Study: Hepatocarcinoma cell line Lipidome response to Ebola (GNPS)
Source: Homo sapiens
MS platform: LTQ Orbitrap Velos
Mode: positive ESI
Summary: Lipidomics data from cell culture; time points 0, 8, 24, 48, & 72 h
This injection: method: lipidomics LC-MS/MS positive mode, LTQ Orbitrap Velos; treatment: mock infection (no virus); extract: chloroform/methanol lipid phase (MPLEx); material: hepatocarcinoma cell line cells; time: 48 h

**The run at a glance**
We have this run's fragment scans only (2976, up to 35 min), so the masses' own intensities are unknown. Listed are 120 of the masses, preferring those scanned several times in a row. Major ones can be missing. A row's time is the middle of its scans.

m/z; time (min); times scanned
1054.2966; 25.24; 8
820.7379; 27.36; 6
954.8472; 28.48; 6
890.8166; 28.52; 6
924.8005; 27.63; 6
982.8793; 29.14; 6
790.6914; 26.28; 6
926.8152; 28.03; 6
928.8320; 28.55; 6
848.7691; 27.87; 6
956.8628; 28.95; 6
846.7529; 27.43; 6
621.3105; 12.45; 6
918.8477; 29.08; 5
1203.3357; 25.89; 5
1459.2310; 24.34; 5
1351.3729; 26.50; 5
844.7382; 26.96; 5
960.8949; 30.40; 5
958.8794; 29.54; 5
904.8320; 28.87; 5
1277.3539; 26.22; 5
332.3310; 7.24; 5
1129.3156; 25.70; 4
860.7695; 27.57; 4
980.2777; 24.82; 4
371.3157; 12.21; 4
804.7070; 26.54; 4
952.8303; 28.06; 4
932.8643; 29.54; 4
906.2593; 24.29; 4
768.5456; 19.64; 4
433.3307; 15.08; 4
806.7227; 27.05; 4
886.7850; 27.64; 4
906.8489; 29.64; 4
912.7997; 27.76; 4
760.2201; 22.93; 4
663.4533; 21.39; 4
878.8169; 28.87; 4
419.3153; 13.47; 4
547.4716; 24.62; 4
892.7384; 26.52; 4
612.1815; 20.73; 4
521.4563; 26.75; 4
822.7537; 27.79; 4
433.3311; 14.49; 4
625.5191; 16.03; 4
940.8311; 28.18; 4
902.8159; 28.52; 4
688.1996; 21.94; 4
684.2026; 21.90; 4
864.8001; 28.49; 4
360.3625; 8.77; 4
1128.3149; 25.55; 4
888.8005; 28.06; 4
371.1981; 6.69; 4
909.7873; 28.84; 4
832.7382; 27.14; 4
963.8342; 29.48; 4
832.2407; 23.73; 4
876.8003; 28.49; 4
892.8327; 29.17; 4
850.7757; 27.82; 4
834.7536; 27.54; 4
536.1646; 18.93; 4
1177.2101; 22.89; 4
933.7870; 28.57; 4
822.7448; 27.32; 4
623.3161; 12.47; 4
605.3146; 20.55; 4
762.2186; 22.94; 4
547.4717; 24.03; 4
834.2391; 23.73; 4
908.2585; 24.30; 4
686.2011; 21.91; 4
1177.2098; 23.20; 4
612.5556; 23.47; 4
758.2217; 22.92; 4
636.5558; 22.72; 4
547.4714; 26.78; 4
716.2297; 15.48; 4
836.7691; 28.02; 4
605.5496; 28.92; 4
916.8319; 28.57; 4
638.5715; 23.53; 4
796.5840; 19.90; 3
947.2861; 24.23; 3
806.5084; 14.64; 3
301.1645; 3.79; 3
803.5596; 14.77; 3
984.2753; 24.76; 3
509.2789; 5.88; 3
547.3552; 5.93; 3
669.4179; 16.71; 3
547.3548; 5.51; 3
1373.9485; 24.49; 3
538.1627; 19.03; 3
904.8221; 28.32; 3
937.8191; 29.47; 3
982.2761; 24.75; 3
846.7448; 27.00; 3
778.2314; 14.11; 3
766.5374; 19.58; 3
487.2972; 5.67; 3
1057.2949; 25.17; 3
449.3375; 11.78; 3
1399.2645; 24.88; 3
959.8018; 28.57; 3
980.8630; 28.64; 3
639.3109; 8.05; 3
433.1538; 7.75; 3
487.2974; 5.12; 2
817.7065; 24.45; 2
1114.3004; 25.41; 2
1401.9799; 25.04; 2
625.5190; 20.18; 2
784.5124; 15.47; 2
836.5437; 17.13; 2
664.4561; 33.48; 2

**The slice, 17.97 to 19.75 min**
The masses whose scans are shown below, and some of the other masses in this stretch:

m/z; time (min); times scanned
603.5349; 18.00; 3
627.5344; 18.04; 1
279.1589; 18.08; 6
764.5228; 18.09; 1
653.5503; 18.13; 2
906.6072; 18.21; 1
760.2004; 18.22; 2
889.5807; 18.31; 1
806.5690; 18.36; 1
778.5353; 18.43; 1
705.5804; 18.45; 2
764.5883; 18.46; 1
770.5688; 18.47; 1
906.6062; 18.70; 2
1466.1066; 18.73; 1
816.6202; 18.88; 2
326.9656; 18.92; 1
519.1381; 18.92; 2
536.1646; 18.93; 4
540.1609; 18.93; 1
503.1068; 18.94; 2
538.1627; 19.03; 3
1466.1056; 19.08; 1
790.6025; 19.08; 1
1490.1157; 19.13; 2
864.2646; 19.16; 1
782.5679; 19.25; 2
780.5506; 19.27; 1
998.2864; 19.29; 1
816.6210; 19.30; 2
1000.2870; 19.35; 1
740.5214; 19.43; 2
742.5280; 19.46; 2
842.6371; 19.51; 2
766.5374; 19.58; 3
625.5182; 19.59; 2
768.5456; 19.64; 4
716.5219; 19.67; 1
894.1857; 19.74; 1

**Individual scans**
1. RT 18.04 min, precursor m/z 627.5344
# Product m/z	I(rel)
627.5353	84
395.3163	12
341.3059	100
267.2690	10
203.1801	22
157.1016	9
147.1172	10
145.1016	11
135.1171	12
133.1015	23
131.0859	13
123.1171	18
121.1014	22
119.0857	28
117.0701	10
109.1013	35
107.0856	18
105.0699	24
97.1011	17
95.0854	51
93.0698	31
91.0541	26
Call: Best ion formula, uncertain: C41H71O4+.
Peaks: 91.0541 C7H7+; 93.0698 C7H9+; 95.0854 C7H11+; 97.1011 C7H13+; 105.0699 C8H9+; 107.0856 C8H11+; 109.1013 C8H13+; 117.0701 C9H9+; 119.0857 C9H11+; 121.1014 C9H13+; 123.1171 C9H15+; 131.0859 C10H11+; 133.1015 C10H13+; 135.1171 C10H15+; 145.1016 C11H13+; 147.1172 C11H15+; 157.1016 C12H13+; 203.1801 C15H23+; 267.2690 C18H35O+; 341.3059 C21H41O3+; 395.3163 C24H43O4+; 627.5353 precursor

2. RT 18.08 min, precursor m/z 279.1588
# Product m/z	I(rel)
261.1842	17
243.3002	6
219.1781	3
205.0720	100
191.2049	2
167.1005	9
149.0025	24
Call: Ion formula C16H23O4+; adduct and structure open. A better scan would help confirm this. Some main peaks are unassigned, so the spectrum may be mixed.

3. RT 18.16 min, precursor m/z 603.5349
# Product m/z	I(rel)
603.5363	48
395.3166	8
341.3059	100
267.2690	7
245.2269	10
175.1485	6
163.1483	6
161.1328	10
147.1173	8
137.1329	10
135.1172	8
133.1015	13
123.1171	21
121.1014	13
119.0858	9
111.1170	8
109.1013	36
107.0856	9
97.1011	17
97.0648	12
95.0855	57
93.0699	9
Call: Best ion formula, uncertain: C39H71O4+.
Peaks: 93.0699 C7H9+; 95.0855 C7H11+; 97.0648 C6H9O+; 97.1011 C7H13+; 107.0856 C8H11+; 109.1013 C8H13+; 111.1170 C8H15+; 119.0858 C9H11+; 121.1014 C9H13+; 123.1171 C9H15+; 133.1015 C10H13+; 135.1172 C10H15+; 137.1329 C10H17+; 147.1173 C11H15+; 161.1328 C12H17+; 163.1483 C12H19+; 175.1485 C13H19+; 245.2269 C18H29+; 267.2690 C18H35O+; 341.3059 C21H41O3+; 395.3166 C24H43O4+; 603.5363 precursor

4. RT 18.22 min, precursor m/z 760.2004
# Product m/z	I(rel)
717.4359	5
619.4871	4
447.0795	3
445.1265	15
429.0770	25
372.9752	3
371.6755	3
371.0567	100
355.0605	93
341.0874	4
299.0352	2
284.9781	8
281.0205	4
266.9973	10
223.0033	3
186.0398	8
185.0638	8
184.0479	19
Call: Likely siloxane background ion. A better scan would help confirm this.

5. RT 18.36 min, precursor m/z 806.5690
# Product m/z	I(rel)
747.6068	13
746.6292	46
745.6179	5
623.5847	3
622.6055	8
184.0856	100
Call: Best ion formula, uncertain: C46H81NO8P+. Class: Glycerophospholipids.

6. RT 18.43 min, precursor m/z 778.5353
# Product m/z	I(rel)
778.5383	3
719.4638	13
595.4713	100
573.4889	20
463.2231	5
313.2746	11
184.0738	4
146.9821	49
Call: Best ion formula, uncertain: C42H78NNaO8P+.
Peaks: 146.9821 C2H5NaO4P+; 313.2746 C19H37O3+; 463.2231 C23H37NaO6P+; 573.4889 C37H65O4+; 719.4638 C39H69NaO8P+; 778.5383 precursor

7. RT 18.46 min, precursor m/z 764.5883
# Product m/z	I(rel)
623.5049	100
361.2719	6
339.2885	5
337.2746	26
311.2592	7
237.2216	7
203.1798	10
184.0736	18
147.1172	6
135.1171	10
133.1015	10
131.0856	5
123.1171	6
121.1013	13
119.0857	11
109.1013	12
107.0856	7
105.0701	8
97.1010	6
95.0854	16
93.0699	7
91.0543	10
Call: Low-mass fragments fit 147.1172 C11H15+, 135.1171 C10H15+, 133.1015 C10H13+, 131.0856 C10H11+, 123.1171 C9H15+, 121.1013 C9H13+, 119.0857 C9H11+, 109.1013 C8H13+, 107.0856 C8H11+, 105.0701 C8H9+, 97.1010 C7H13+, 95.0854 C7H11+, 93.0699 C7H9+, 91.0543 C7H7+.

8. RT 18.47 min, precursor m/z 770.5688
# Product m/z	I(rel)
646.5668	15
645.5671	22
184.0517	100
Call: Best ion formula, uncertain: C43H81NO8P+.

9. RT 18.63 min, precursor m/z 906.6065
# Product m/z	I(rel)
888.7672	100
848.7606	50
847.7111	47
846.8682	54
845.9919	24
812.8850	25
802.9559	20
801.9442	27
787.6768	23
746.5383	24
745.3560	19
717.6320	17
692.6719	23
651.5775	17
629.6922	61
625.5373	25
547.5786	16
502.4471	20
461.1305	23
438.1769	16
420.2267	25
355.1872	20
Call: Best ion formula, uncertain: C47H89NO13P+. A better scan would help confirm this. Some main peaks are unassigned, so the spectrum may be mixed.

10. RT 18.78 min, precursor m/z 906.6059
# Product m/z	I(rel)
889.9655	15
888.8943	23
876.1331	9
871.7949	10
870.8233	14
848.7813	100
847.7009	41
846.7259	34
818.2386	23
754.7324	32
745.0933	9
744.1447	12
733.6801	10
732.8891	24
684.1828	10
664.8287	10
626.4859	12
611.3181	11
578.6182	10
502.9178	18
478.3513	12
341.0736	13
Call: Best ion formula, uncertain: C47H89NO13P+. A better scan would help confirm this. Some main peaks are unassigned, so the spectrum may be mixed.

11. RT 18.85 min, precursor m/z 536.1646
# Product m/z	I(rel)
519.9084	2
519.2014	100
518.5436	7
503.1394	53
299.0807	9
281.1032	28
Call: Likely siloxane background ion. A better scan would help confirm this.

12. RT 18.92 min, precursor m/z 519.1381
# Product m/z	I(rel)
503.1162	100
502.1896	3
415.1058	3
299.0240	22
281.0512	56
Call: Likely siloxane background ion. A better scan would help confirm this.

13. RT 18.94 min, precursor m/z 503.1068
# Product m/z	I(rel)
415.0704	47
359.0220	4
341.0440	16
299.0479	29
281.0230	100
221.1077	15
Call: Likely siloxane background ion. A better scan would help confirm this.

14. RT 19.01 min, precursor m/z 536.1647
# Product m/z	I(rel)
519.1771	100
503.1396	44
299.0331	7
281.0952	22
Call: Likely siloxane background ion. A better scan would help confirm this.

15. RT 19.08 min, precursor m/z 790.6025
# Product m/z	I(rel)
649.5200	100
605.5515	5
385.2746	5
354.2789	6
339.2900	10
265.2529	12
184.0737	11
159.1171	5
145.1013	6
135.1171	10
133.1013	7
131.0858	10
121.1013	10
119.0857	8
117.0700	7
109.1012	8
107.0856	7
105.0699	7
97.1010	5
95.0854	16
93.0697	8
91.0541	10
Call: Low-mass fragments fit 159.1171 C12H15+, 145.1013 C11H13+, 135.1171 C10H15+, 133.1013 C10H13+, 131.0858 C10H11+, 121.1013 C9H13+, 119.0857 C9H11+, 117.0700 C9H9+, 109.1012 C8H13+, 107.0856 C8H11+, 105.0699 C8H9+, 95.0854 C7H11+, 93.0697 C7H9+, 91.0541 C7H7+.

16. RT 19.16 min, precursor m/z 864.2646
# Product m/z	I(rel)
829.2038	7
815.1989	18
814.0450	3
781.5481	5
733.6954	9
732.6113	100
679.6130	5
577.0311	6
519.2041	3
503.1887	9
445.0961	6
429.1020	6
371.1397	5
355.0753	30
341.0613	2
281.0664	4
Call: Likely siloxane background ion. A better scan would help confirm this.

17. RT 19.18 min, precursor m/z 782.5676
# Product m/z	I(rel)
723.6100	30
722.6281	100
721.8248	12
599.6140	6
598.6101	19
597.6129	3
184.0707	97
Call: Ion formula C44H81NO8P+; adduct and structure open. A better scan would help confirm this. Some main peaks are unassigned, so the spectrum may be mixed.

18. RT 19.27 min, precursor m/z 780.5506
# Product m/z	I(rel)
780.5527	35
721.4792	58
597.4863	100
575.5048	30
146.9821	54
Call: Likely formula C42H80NO8P ([M+Na]+, ion C42H80NNaO8P+).
Peaks: 146.9821 C2H5NaO4P+; 575.5048 C37H67O4+; 721.4792 C39H71NaO8P+; 780.5527 precursor

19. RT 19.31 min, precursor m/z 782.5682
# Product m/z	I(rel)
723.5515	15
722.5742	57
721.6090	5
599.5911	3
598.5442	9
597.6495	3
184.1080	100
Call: Best ion formula, uncertain: C44H81NO8P+. A better scan would help confirm this.

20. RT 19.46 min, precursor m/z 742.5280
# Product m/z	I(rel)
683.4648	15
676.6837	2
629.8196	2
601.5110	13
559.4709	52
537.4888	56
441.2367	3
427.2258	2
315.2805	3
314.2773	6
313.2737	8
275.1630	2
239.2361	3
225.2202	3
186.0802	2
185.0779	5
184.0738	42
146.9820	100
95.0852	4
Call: Best ion formula, uncertain: C41H75NO8P+. What was isolated is the M+2 isotope of that ion.

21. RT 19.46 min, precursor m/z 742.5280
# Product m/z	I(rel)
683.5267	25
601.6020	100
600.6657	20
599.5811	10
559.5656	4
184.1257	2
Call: Ion formula C41H75NO8P+; adduct and structure open. What was isolated is the M+2 isotope of that ion.

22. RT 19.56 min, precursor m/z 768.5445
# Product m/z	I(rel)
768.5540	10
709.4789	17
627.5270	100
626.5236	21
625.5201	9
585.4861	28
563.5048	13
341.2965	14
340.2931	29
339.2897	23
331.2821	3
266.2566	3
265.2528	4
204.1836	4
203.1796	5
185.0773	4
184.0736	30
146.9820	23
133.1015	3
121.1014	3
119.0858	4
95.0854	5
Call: Best ion formula, uncertain: C43H77NO8P+. Class: Glycerophospholipids. What was isolated is the M+2 isotope of that ion.

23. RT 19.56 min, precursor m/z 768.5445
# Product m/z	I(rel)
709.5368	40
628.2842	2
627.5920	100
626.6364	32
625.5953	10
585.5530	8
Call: Ion formula C43H77NO8P+; adduct and structure open. What was isolated is the M+2 isotope of that ion.

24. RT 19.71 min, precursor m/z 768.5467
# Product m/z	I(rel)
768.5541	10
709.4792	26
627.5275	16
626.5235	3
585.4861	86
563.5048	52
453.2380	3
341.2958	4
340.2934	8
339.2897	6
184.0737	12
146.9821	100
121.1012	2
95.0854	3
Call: Best ion formula, uncertain: C41H80NNaO8P+.
Peaks: 146.9821 C2H5NaO4P+; 339.2897 C21H39O3+; 563.5048 C36H67O4+; 585.4861 C36H66NaO4+; 709.4792 C38H71NaO8P+; 768.5541 precursor

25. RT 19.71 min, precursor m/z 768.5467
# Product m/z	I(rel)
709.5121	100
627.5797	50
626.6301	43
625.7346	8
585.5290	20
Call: Best ion formula, uncertain: C41H80NNaO8P+. A better scan would help confirm this.

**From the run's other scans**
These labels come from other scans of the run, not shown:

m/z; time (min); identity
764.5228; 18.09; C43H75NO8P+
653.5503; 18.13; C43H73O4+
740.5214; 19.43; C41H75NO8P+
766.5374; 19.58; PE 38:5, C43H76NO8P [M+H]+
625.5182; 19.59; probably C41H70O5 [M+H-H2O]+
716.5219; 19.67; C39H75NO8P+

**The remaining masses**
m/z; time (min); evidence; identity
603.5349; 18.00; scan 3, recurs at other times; tentatively C39H71O4+ (perhaps background, or a peak's tail)
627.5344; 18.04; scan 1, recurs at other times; tentatively C41H71O4+ (perhaps background, or a peak's tail)
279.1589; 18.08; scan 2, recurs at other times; probably C16H23O4+ (the spectrum may be mixed) (perhaps background, or a peak's tail)
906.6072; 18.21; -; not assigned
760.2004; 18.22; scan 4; probably a siloxane background ion
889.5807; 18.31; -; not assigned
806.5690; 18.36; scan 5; tentatively C46H81NO8P+
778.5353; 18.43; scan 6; tentatively C42H78NNaO8P+
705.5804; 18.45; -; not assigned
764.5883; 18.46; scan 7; not assigned
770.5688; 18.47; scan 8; tentatively C43H81NO8P+
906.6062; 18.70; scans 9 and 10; tentatively C47H89NO13P+ (the spectrum may be mixed)
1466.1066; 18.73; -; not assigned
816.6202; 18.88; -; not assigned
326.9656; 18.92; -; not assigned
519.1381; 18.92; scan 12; probably a siloxane background ion
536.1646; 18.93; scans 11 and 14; probably a siloxane background ion
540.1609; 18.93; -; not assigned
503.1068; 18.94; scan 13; probably a siloxane background ion
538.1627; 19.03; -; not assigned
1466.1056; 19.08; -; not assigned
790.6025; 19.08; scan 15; not assigned
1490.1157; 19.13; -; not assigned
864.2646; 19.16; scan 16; probably a siloxane background ion
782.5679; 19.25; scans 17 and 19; probably C44H81NO8P+ (the spectrum may be mixed)
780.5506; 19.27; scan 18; probably C42H80NO8P [M+Na]+
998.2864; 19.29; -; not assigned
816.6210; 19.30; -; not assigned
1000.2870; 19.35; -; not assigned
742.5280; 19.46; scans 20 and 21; perhaps an isotope peak of C41H75NO8P+
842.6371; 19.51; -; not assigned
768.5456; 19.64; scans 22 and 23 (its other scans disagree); perhaps an isotope peak of C43H77NO8P+
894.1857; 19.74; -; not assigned